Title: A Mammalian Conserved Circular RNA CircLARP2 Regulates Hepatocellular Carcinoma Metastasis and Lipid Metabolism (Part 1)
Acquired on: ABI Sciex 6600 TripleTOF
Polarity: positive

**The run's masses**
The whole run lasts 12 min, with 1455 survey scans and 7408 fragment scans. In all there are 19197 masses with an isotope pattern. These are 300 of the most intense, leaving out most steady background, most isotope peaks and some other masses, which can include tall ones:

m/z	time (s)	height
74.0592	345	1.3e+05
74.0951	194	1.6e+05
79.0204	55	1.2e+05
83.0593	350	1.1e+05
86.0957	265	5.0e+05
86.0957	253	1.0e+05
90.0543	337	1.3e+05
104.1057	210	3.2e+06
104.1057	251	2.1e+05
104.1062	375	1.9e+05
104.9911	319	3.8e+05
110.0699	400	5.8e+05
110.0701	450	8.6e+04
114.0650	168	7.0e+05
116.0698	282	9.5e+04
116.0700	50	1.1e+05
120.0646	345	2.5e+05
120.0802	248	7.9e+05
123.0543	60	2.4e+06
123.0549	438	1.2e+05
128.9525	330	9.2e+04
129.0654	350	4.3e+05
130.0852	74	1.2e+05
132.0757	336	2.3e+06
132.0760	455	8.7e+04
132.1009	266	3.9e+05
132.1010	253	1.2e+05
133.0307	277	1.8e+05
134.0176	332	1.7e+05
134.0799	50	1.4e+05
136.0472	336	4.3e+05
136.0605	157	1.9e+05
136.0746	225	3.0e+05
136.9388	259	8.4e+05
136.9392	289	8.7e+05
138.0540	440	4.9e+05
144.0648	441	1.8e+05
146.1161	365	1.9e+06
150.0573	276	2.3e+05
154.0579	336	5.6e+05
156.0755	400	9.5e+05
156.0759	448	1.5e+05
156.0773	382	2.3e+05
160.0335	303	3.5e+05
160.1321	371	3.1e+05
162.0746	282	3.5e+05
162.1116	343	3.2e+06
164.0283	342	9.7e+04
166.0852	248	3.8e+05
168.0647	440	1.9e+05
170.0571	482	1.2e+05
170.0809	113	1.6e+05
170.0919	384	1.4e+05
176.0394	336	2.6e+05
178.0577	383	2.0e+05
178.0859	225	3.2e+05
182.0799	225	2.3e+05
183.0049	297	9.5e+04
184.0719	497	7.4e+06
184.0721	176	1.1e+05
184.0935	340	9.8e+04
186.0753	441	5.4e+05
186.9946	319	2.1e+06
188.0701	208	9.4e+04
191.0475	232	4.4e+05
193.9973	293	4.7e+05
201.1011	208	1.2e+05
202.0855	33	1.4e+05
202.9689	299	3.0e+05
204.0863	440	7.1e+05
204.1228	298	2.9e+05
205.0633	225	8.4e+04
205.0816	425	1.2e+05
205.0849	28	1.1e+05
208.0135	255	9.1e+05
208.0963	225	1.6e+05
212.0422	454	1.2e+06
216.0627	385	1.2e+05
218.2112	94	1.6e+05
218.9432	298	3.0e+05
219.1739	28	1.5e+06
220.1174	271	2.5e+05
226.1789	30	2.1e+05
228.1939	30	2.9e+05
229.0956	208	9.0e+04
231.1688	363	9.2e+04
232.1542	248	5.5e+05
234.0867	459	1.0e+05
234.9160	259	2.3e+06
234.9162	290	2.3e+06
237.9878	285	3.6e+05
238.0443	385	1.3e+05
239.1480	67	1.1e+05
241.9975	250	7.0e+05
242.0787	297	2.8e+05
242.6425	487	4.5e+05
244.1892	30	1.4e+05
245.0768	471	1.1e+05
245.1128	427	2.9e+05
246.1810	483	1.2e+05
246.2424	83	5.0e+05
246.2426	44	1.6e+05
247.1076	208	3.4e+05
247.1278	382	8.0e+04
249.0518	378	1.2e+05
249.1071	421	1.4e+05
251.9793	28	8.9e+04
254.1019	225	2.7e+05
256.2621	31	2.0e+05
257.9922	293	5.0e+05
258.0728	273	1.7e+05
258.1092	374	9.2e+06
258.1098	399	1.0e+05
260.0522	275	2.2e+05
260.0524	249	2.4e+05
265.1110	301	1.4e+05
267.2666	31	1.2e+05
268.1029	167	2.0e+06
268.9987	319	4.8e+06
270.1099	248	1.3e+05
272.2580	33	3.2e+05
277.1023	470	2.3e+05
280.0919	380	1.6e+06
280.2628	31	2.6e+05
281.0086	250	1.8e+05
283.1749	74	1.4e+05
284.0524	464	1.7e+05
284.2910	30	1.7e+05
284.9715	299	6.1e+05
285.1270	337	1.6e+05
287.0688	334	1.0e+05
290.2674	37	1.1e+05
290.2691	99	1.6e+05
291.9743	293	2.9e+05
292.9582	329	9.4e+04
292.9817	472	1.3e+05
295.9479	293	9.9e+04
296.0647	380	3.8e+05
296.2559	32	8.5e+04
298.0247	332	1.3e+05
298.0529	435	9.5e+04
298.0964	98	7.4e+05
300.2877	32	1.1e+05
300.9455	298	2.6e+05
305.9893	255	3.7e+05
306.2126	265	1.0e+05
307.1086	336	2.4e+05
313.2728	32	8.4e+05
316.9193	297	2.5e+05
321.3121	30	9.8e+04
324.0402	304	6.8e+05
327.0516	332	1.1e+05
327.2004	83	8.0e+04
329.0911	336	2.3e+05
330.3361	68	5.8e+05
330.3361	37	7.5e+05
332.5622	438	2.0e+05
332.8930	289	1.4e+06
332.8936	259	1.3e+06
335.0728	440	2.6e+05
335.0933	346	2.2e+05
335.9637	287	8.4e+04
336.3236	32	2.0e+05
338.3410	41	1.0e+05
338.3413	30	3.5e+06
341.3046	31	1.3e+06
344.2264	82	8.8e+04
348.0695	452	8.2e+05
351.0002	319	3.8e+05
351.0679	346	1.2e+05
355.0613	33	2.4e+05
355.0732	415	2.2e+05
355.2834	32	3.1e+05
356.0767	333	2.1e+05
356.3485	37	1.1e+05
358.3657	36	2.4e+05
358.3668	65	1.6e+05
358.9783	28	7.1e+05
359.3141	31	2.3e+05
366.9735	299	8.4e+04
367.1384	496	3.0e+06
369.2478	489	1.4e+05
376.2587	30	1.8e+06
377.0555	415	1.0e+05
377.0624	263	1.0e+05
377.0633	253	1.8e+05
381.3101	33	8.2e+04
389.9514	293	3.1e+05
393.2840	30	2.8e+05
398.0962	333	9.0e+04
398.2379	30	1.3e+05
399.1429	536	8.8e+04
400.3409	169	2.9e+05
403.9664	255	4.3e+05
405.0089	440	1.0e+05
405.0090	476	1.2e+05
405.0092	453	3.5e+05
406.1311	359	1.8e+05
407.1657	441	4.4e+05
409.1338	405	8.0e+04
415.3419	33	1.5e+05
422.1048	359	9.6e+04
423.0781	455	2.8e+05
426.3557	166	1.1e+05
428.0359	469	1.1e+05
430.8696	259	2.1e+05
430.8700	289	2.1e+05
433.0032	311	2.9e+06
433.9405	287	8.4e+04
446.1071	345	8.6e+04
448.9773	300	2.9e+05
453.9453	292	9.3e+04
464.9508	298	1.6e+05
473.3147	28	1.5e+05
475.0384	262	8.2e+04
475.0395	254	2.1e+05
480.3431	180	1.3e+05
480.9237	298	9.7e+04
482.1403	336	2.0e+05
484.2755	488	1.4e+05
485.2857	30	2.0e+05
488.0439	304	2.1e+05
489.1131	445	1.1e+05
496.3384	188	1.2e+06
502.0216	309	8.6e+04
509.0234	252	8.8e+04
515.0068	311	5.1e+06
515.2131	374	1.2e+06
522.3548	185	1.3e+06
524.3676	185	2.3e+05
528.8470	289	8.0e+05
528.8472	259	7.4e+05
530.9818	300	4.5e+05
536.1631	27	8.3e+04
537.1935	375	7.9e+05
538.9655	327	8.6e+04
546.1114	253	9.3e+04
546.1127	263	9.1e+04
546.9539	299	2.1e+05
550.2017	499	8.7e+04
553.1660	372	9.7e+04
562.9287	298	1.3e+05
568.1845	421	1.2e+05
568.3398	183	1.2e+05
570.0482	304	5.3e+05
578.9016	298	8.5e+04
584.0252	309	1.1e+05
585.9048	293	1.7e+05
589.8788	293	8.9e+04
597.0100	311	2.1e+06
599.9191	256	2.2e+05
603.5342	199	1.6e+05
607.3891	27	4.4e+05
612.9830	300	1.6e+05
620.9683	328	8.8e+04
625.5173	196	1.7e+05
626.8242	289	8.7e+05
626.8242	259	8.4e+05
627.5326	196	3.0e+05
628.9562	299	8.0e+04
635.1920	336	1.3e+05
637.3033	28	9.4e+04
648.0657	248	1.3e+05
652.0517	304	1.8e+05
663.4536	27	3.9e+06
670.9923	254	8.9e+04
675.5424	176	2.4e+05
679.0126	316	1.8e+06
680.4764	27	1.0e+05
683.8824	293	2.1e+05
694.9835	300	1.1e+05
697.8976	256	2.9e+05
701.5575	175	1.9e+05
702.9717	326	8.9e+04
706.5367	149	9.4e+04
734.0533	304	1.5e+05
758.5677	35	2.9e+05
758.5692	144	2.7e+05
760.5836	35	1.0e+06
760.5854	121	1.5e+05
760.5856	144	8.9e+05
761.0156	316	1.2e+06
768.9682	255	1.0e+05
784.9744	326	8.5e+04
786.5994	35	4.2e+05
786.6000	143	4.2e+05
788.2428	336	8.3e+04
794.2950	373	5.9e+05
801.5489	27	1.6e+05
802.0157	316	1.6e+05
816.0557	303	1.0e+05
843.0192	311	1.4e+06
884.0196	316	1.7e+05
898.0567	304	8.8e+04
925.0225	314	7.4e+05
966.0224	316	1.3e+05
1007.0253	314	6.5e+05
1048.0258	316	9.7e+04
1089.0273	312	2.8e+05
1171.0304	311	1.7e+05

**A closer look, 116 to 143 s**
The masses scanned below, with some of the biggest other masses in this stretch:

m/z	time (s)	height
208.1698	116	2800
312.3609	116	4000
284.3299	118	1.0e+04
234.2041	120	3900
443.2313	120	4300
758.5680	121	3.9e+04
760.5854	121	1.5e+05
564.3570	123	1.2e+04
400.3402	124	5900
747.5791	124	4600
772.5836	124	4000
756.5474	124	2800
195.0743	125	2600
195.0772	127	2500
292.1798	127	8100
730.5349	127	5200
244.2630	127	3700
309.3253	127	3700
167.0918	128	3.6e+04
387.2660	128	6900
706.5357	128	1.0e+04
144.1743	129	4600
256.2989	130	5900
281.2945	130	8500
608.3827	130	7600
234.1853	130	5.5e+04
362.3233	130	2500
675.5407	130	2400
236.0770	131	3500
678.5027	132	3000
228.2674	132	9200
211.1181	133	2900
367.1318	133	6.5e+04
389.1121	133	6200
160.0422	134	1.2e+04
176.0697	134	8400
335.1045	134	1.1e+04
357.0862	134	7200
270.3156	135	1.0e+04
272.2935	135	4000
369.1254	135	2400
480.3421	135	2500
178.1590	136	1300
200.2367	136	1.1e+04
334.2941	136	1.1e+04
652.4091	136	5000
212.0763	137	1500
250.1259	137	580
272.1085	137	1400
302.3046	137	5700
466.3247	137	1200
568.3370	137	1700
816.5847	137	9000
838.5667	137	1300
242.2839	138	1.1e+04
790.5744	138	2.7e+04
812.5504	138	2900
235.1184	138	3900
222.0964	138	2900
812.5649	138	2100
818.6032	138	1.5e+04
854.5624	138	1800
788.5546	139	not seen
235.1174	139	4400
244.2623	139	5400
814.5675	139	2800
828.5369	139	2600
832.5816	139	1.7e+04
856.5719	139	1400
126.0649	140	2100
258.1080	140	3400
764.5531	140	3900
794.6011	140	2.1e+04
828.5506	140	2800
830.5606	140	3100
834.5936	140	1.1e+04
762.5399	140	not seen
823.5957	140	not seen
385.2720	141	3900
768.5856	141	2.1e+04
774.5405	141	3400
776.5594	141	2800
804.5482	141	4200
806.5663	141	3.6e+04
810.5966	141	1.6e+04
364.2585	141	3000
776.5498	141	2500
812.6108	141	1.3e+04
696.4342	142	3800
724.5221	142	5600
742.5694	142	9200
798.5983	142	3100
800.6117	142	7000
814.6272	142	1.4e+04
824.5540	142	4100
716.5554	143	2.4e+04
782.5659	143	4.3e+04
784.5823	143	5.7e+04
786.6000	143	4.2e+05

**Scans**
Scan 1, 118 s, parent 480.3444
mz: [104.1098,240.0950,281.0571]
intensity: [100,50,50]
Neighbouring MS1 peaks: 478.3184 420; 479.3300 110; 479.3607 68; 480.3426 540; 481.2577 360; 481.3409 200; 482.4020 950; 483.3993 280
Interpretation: Best ion formula, uncertain: C24H51NO6P+.

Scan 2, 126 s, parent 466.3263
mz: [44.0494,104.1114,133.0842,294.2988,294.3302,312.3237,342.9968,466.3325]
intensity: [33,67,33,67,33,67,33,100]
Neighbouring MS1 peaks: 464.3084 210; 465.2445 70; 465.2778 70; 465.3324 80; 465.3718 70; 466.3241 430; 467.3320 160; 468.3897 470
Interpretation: Best ion formula, uncertain: C23H49NO6P+. A better scan would help confirm this.

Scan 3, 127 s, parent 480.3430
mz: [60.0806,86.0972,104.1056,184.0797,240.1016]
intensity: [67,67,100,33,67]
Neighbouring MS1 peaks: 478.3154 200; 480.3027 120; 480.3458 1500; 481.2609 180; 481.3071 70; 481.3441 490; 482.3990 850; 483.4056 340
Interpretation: Likely formula C24H50NO6P ([M+H]+, ion C24H51NO6P+). Estimated probability 0.81. Class: Glycerophospholipids.
Peaks: 104.1056 C5H14NO+ | 86.0972 C5H12N+ | 60.0806 C3H10N+

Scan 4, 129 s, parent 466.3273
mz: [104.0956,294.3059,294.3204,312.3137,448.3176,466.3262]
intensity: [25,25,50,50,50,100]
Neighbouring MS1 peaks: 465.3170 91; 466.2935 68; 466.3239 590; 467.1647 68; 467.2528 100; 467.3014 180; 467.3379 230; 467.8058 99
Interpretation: Tentatively the lipid LPE O-18:1 (C23H48NO6P, [M+H]+).

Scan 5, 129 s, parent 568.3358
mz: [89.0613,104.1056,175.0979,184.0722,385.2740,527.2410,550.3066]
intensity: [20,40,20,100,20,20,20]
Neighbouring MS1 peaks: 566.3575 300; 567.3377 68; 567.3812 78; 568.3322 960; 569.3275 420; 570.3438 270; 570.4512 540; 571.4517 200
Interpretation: Level 3: LPC 22:6 | C30H50NO7P | [M+H]+.
Peaks: 385.2740 C25H37O3+ | 184.0722 C5H15NO4P+ | 104.1056 C5H14NO+

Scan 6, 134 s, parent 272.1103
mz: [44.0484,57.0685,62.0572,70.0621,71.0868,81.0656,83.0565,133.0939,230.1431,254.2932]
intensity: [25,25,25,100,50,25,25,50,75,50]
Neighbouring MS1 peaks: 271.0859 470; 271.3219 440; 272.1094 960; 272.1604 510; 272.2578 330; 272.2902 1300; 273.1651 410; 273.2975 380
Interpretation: Best ion formula, uncertain: C10H19NNaO6+. This ion alone may not settle the call. The spectrum may be mixed.

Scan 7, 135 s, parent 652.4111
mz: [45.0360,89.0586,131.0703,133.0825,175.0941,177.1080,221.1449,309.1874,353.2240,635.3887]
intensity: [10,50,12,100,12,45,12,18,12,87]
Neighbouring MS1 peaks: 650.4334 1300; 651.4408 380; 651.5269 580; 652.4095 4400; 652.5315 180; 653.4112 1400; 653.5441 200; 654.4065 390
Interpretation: Composition C28H62NO15+; not identified further. A better scan would help confirm this. Estimated probability 0.94.
Peaks: 635.3887 C28H59O15+ loss of NH3 | 353.2240 C27H29+ | 309.1874 C14H29O7+ | 131.0703 C6H11O3+ | 89.0586 C4H9O2+

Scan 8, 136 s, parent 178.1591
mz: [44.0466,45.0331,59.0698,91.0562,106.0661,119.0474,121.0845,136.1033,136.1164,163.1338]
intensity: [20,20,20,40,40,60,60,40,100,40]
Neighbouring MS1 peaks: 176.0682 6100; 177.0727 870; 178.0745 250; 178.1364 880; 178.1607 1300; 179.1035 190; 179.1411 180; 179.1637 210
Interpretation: Composition C12H20N+; not identified further. A better scan would help confirm this.

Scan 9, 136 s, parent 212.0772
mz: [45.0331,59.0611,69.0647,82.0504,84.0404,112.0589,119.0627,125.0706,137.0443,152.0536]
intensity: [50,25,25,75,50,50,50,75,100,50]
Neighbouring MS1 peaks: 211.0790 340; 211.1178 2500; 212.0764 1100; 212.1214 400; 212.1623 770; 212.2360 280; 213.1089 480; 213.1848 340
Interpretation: Best ion formula, uncertain: C7H10N5O3+. The call may need more than this one scan. The spectrum may be mixed.

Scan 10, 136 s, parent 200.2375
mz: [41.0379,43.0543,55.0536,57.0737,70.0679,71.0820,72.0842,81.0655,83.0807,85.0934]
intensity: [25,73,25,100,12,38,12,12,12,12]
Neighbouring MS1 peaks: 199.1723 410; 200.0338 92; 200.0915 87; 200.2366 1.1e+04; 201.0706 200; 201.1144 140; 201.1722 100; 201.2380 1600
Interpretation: Best ion formula, uncertain: C13H30N+. A better scan would help confirm this. Some main peaks are unassigned, so the spectrum may be mixed.

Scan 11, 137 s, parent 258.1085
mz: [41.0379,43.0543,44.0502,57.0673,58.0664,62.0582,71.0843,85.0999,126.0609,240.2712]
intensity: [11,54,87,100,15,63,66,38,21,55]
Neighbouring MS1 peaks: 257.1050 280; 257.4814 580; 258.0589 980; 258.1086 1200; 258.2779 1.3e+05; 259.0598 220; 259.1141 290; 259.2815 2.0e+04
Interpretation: Low-mass fragments fit 85.0999 C6H13+, 71.0843 C5H11+, 58.0664 C3H8N+, 44.0502 C2H6N+, 43.0543 C3H7+, 41.0379 C3H5+. The spectrum may be mixed.

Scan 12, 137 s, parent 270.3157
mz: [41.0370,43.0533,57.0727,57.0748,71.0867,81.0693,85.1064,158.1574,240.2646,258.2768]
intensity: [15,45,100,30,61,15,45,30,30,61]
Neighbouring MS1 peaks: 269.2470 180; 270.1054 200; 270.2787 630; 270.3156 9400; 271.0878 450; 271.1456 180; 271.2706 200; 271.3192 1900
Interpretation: Composition C18H40N+; not identified further. A better scan would help confirm this. Some main peaks are unassigned, so the spectrum may be mixed.

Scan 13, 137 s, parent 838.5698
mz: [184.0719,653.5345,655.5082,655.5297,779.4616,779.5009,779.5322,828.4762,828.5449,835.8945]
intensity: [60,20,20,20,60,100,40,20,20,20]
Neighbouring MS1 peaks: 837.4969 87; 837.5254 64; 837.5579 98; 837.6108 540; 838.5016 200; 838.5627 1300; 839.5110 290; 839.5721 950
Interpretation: Best ion formula, uncertain: C45H86KNO8P+.
Peaks: 779.5322 C43H81KO7P+ loss of C2H5NO | 779.5009 C42H77KO8P+ loss of C3H9N

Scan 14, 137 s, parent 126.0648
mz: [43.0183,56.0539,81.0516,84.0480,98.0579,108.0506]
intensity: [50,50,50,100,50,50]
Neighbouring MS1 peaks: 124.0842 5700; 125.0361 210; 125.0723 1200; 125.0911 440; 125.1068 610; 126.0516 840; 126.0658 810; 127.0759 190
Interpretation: Best ion formula, uncertain: C5H8N3O+. A better scan would help confirm this. Some main peaks are unassigned, so the spectrum may be mixed. The spectrum may be mixed.

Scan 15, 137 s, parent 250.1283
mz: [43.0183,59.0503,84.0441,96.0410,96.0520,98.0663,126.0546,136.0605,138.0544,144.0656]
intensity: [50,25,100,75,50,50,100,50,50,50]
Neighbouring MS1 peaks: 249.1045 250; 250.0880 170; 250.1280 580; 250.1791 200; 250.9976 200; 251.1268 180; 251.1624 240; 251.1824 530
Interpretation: Best ion formula, uncertain: C10H20NO6+. Estimated probability 0.55. The spectrum may be mixed.
Structure candidates for C10H19NO6 [M+H]+, most likely first: CCCC(=O)NC1C(O)OC(CO)C(O)C1O, p=9% | CCOC1OC(CO)C(O)C(O)C1NC(C)=O, p=5% | COC1OC(CO)C(O)C(OC)C1NC(C)=O, p=5% | CC(C)C(=O)NC1C(O)OC(CO)C(O)C1O (in silico), p=3% | other, p=78%
Peaks: 144.0656 C6H10NO3+ | 138.0544 C7H8NO2+ | 136.0605 C4H10NO4+ | 126.0546 C6H8NO2+ | 84.0441 C4H6NO+ | 59.0503 C3H7O+ | 43.0183 C2H3O+

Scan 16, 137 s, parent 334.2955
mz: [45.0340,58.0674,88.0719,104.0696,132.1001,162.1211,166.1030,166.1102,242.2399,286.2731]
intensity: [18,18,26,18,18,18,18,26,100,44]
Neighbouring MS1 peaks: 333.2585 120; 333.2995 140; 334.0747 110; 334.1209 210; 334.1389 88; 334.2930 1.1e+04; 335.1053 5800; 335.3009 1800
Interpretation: Composition C18H40NO4+; not identified further. A better scan would help confirm this.

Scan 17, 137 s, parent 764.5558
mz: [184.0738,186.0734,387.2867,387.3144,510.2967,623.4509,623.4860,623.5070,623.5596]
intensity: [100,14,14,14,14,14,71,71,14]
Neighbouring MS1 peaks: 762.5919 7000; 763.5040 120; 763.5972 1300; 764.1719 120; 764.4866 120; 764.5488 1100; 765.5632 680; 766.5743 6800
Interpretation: ether phosphatidylcholine; PC O-36:6; C44H78NO7P; [M+H]+.
Peaks: 623.5070 C41H67O4+ | 510.2967 C27H45NO6P+ | 387.2867 C25H39O3+

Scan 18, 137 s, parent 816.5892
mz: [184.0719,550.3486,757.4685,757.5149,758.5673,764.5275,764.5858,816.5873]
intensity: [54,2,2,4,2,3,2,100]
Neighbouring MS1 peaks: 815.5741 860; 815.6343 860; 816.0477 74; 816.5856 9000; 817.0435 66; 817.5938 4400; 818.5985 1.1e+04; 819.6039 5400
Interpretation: Best ion formula, uncertain: C46H84NNaO7P+. This ion alone may not settle the call. Estimated probability 0.86.
Peaks: 816.5873 C46H84NNaO7P+ precursor | 757.5149 C43H75NaO7P+ loss of C3H9N

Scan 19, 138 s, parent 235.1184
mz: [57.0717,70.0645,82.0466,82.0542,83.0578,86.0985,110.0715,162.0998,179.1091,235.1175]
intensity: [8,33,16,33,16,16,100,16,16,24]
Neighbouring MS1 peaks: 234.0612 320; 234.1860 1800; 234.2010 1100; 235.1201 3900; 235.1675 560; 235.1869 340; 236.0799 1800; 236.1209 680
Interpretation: [M+H]+ of C11H14N4O2; best candidate, uncertain: Cyclo(his-pro), O=C1C(Cc2cnc[nH]2)N=C(O)C2CCCN12. Estimated probability 0.52. Class: Carboxylic acids and derivatives. A better scan would help confirm this.
Structure candidates for C11H14N4O2 [M+H]+, most likely first: Cyclo(his-pro), O=C1C(Cc2cnc[nH]2)N=C(O)C2CCCN12, p=52% | other, p=48%
Peaks: 235.1175 C11H15N4O2+ precursor | 110.0715 C5H8N3+ | 70.0645 C4H8N+

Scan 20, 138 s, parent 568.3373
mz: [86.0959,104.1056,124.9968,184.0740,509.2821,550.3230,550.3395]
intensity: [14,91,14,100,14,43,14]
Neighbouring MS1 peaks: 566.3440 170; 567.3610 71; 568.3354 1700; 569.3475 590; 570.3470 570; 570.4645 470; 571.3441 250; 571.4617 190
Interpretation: Level 3: LPC 22:6 | C30H50NO7P | [M+H]+. Double-bond position and branching are not determined.
Peaks: 550.3230 C30H49NO6P+ loss of H2O | 104.1056 C5H14NO+ | 86.0959 C5H12N+

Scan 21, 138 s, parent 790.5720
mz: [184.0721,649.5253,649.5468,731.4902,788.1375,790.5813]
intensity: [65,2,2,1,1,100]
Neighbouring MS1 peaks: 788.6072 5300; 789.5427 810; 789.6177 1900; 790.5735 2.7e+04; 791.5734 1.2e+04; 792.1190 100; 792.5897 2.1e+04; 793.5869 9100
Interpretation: Level 3: PC O-38:7 | C46H80NO7P | [M+H]+. Only the total of carbons and double bonds is known.
Peaks: 790.5813 C46H81NO7P+ precursor | 184.0721 C5H15NO4P+

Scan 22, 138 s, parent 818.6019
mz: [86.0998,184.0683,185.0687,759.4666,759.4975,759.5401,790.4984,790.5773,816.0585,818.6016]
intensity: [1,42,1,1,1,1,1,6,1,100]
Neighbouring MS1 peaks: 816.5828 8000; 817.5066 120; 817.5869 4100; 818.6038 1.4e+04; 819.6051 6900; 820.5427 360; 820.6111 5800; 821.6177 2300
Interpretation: Best ion formula, uncertain: C48H85NO7P+.

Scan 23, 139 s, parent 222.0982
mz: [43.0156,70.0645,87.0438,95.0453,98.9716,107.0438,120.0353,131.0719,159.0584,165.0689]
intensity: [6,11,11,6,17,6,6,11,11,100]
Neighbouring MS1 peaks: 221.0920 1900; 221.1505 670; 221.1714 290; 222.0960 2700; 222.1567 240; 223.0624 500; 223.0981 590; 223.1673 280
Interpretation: Low-mass fragments fit 87.0438 C4H7O2+, 70.0645 C4H8N+.

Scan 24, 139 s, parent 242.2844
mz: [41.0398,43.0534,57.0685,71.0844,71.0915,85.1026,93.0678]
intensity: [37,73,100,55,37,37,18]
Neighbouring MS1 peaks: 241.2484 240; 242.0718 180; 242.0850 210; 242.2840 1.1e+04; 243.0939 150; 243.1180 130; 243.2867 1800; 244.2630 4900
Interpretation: Composition C16H36N+; not identified further. Estimated probability 1.00. Class: Organonitrogen compounds.
Peaks: 71.0844 C5H11+ | 57.0685 C4H9+ | 43.0534 C3H7+ | 41.0398 C3H5+

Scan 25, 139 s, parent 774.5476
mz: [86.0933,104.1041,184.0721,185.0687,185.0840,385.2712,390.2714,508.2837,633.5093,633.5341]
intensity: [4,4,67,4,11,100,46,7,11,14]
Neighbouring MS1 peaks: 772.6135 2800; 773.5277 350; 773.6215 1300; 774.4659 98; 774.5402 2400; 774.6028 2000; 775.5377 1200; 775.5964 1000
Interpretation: Composition C45H77NO7P+; not identified further. Estimated probability 0.99. Class: Glycerophospholipids.
Peaks: 633.5341 C40H74O3P+ | 508.2837 C27H43NO6P+ | 184.0721 C5H15NO4P+

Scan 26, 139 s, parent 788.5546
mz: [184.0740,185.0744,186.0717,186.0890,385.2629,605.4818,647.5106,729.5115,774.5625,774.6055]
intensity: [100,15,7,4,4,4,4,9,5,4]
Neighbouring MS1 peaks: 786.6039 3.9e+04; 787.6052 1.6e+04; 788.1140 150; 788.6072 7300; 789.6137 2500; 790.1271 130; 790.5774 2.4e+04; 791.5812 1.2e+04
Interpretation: Composition C44H80NNaO7P+; not identified further. This ion alone may not settle the call. Estimated probability 0.96.
Peaks: 729.5115 C42H75NaO6P+ loss of C2H5NO | 186.0717 C6H13NNaO4+

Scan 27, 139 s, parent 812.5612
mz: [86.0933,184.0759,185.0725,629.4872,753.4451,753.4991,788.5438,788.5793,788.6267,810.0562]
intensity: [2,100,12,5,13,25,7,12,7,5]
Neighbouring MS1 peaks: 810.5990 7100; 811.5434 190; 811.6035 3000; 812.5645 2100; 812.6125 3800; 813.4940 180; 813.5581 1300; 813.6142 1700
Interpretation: Best ion formula, uncertain: C46H80NNaO7P+. This ion alone may not settle the call. Estimated probability 0.85. The spectrum may be mixed.
Peaks: 184.0759 C12H10NO+

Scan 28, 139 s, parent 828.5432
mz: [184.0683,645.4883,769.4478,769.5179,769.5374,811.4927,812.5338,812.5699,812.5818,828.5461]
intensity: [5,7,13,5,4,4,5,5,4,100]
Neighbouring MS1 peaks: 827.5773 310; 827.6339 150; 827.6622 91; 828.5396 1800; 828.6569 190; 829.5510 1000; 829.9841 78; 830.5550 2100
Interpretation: Best ion formula, uncertain: C46H80NNaO8P+. This ion alone may not settle the call.

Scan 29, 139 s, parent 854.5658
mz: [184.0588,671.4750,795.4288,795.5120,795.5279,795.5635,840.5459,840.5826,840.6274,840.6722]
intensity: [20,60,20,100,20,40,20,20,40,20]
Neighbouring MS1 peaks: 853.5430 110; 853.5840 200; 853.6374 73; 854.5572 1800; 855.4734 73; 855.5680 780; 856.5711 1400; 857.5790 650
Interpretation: [M+Na]+ of PC 40:7, C48H82NO8P. This ion alone may not settle the call. Estimated probability 0.91.
Peaks: 840.5459 C47H80NNaO8P+ loss of CH2 | 795.5635 C47H81NaO6P+ loss of CHNO2

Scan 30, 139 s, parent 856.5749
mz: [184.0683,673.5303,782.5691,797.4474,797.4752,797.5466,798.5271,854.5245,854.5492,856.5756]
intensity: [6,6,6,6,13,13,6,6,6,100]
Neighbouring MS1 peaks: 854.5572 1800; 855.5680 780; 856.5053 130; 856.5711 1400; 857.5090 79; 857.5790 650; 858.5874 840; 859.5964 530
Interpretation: Best ion formula, uncertain: C48H84NNaO8P+. This ion alone may not settle the call.

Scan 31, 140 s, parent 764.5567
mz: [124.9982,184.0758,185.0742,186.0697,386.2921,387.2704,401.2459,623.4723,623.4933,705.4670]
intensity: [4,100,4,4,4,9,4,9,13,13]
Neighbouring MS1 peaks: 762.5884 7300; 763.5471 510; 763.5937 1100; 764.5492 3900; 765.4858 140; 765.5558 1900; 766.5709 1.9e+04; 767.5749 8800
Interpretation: Likely formula C44H78NO7P ([M+H]+, ion C44H79NO7P+). Estimated probability 1.00. Class: Glycerophospholipids.
Peaks: 184.0758 C12H10NO+ | 124.9982 C2H6O4P+

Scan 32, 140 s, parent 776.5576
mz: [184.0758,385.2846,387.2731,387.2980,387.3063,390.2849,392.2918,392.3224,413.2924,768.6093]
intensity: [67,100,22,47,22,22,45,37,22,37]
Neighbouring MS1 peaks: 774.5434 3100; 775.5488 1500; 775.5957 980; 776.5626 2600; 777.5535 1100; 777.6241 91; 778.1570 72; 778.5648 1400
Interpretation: Best ion formula, uncertain: C45H79NO7P+. Estimated probability 0.74. Class: Glycerophospholipids.
Peaks: 184.0758 C12H10NO+

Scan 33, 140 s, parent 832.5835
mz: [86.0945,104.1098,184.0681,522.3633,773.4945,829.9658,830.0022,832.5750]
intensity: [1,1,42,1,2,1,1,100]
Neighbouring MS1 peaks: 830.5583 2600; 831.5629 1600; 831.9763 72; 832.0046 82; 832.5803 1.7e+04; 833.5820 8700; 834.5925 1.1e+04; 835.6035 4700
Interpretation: Elutes with scan 29, and together they fit one molecule, C48H82NO8P, as [M+Na]+ there and [M+H]+ here. The ion is then C48H83NO8P+.

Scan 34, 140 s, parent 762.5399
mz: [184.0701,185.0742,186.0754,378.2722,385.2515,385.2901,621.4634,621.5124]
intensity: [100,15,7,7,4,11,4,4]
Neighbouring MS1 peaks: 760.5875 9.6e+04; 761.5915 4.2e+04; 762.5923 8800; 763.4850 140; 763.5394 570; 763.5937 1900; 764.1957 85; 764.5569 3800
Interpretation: Best ion formula, uncertain: C44H77NO7P+.

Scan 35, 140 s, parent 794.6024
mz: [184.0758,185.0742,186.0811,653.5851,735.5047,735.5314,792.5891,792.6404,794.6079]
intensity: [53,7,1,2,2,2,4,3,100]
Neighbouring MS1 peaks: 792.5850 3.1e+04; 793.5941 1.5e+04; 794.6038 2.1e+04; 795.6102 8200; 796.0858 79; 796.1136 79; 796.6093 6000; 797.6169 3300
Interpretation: Likely formula C46H84NO7P ([M+H]+, ion C46H85NO7P+). Estimated probability 0.93.
Peaks: 794.6079 C46H85NO7P+ precursor | 184.0758 C12H10NO+

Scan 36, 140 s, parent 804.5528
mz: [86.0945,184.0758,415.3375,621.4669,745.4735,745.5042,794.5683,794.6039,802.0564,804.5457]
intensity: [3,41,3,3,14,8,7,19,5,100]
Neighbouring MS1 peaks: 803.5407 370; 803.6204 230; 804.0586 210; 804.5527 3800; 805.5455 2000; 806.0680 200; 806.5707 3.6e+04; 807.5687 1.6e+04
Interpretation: Likely formula C46H78NO8P ([M+H]+, ion C46H79NO8P+). Estimated probability 0.71.
Peaks: 804.5457 C46H79NO8P+ precursor | 745.4735 C43H70O8P+ loss of C3H9N | 184.0758 C12H10NO+

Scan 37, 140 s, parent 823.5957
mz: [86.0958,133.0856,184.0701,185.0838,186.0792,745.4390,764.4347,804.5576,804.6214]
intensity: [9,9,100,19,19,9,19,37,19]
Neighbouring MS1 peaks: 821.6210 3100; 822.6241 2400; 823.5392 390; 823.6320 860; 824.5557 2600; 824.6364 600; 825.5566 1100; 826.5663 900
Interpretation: Best ion formula, uncertain: C46H84N2O8P+.

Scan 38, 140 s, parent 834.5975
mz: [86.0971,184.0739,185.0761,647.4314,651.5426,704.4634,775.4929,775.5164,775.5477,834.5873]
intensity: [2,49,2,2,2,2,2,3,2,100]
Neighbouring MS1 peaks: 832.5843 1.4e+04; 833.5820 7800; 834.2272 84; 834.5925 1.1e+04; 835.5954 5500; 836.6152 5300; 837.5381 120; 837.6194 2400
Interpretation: Likely the lipid PC 40:6 (C48H84NO8P, [M+H]+). Estimated probability 0.74.
Peaks: 704.4634 C40H67NO7P+ | 86.0971 C5H12N+

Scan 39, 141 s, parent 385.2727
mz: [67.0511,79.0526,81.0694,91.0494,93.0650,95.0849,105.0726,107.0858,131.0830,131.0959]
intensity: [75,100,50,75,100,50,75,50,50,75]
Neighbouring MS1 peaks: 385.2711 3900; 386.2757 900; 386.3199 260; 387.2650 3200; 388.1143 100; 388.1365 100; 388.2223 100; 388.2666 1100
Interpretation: Composition C25H37O3+; not identified further. A better scan would help confirm this. Some main peaks are unassigned, so the spectrum may be mixed.

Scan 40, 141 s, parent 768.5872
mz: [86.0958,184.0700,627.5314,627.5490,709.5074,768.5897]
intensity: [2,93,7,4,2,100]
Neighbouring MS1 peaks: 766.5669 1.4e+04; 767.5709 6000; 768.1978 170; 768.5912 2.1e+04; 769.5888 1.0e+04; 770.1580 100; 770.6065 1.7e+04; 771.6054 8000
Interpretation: Composition C44H83NO7P+; not identified further. A better scan would help confirm this.

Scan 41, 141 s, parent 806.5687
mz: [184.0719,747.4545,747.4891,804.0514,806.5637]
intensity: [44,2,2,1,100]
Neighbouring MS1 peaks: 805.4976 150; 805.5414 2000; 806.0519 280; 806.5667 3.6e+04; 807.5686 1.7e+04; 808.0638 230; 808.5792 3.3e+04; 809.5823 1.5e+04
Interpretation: [M+H]+ of PC 38:6, C46H80NO8P. Estimated probability 0.93.
Peaks: 806.5637 C46H81NO8P+ precursor | 747.4891 C43H72O8P+ loss of C3H9N | 184.0719 C5H15NO4P+

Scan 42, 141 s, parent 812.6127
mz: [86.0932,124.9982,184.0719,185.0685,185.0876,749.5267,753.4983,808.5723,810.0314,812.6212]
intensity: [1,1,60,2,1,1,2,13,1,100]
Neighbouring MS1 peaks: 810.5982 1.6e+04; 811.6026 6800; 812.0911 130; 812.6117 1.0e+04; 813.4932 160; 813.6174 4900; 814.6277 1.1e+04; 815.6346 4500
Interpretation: phosphatidylcholine; PC 38:3; C46H86NO8P; [M+H]+.
Peaks: 812.6212 C46H87NO8P+ precursor | 184.0719 C5H15NO4P+

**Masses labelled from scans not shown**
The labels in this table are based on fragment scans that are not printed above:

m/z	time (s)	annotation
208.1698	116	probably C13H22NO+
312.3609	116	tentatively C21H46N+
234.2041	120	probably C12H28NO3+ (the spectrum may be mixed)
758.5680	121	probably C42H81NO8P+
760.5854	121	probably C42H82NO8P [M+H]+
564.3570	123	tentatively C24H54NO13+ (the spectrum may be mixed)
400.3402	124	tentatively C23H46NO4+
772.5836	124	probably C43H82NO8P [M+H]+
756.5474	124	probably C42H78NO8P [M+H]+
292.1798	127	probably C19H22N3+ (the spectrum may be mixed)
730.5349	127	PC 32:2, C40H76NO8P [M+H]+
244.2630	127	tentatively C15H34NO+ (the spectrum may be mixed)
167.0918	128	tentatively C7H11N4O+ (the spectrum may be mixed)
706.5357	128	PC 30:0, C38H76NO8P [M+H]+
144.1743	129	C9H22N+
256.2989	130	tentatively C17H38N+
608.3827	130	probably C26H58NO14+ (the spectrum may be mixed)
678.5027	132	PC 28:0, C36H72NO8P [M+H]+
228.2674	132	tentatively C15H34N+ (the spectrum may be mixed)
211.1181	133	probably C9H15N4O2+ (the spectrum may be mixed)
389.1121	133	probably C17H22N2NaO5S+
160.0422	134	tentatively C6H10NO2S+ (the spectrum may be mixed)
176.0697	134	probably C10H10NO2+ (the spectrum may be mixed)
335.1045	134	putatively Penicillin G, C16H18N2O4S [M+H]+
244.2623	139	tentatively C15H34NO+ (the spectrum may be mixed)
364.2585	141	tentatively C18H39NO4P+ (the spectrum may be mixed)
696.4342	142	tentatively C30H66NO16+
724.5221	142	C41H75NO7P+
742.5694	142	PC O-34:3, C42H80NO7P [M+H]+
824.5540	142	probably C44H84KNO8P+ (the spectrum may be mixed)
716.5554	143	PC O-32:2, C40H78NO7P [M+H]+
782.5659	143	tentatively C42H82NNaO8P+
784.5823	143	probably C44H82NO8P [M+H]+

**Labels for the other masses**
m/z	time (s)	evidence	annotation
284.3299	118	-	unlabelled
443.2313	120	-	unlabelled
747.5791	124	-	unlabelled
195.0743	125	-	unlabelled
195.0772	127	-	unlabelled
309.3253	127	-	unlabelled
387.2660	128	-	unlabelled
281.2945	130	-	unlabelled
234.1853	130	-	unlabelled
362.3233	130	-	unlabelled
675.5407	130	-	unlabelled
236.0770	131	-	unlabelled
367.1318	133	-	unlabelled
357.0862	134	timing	probably [M+Na]+ of the molecule that gives 335.1045 (putatively Penicillin G)
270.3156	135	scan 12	probably C18H40N+ (the spectrum may be mixed)
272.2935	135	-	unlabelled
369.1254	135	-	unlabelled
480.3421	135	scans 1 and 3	probably C24H50NO6P [M+H]+
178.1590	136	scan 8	probably C12H20N+
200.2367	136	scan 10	tentatively C13H30N+ (the spectrum may be mixed)
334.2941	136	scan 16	probably C18H40NO4+
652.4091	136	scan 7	probably C28H62NO15+
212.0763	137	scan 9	tentatively C7H10N5O3+ (the spectrum may be mixed)
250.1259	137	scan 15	tentatively C10H20NO6+ (the spectrum may be mixed)
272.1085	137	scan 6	tentatively C10H19NNaO6+ (the spectrum may be mixed)
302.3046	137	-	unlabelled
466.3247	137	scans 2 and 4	tentatively LPE O-18:1, C23H48NO6P [M+H]+
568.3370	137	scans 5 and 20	LPC 22:6, C30H50NO7P [M+H]+
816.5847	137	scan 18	tentatively C46H84NNaO7P+
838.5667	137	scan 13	tentatively C45H86KNO8P+
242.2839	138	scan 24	C16H36N+
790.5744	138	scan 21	PC O-38:7, C46H80NO7P [M+H]+
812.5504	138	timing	probably [M+Na]+ of the molecule that gives 790.5744 (PC O-38:7)
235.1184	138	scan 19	tentatively Cyclo(his-pro), C11H14N4O2 [M+H]+
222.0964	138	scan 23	unlabelled
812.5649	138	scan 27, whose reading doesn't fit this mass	unlabelled
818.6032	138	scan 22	tentatively C48H85NO7P+
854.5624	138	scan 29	likely PC 40:7, C48H82NO8P [M+Na]+
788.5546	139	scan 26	probably C44H80NNaO7P+ (not in the survey scan, so doubtful)
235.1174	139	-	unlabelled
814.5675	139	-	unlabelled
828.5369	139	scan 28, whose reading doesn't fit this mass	unlabelled
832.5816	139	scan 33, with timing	probably [M+H]+ of the molecule that gives 854.5624 (likely PC 40:7)
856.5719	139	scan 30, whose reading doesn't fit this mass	unlabelled
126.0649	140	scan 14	tentatively C5H8N3O+ (the spectrum may be mixed)
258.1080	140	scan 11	unlabelled
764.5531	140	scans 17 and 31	PC O-36:6, C44H78NO7P [M+H]+
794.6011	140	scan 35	probably C46H84NO7P [M+H]+
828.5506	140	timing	probably [M+Na]+ of the molecule that gives 806.5663 (PC 38:6)
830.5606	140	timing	probably [M+2Na-H]+ of the molecule that gives 824.5540 (C44H84NO8P)
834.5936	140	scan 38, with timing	likely PC 40:6, C48H84NO8P [M+H]+, though it may just be [M+Na]+ of the molecule that gives 812.6108 (PC 38:3)
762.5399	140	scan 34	tentatively C44H77NO7P+ (not in the survey scan, so doubtful)
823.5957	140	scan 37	tentatively C46H84N2O8P+ (not in the survey scan, so doubtful)
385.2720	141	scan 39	probably C25H37O3+ (the spectrum may be mixed)
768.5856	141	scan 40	probably C44H83NO7P+
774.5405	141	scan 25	C45H77NO7P+
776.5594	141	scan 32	tentatively C45H79NO7P+
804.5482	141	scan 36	probably C46H78NO8P [M+H]+
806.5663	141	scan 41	PC 38:6, C46H80NO8P [M+H]+
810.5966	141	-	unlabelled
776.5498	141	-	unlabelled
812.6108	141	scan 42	PC 38:3, C46H86NO8P [M+H]+
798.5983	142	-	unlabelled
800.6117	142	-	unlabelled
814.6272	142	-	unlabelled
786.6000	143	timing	probably [M+H]+ of the molecule that gives 824.5540 (C44H84NO8P)

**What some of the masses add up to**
- At 134 s, 2 masses probably come from one molecule, putatively Penicillin G (C16H18N2O4S): 335.1045 [M+H]+ and 357.0862 [M+Na]+.
- At 138 s, 2 masses probably come from one molecule, PC O-38:7 (C46H80NO7P): 790.5744 [M+H]+ and 812.5504 [M+Na]+.
- At 138 s, 2 masses probably come from one molecule, likely PC 40:7 (C48H82NO8P): 854.5624 [M+Na]+ and 832.5816 [M+H]+.
- At 141 s, 2 masses probably come from one molecule, PC 38:6 (C46H80NO8P): 806.5663 [M+H]+ and 828.5506 [M+Na]+.
- At 142 s, 3 masses probably come from one molecule, C44H84NO8P: 824.5540 [M+K]+, 786.6000 [M+H]+ and 830.5606 [M+2Na-H]+.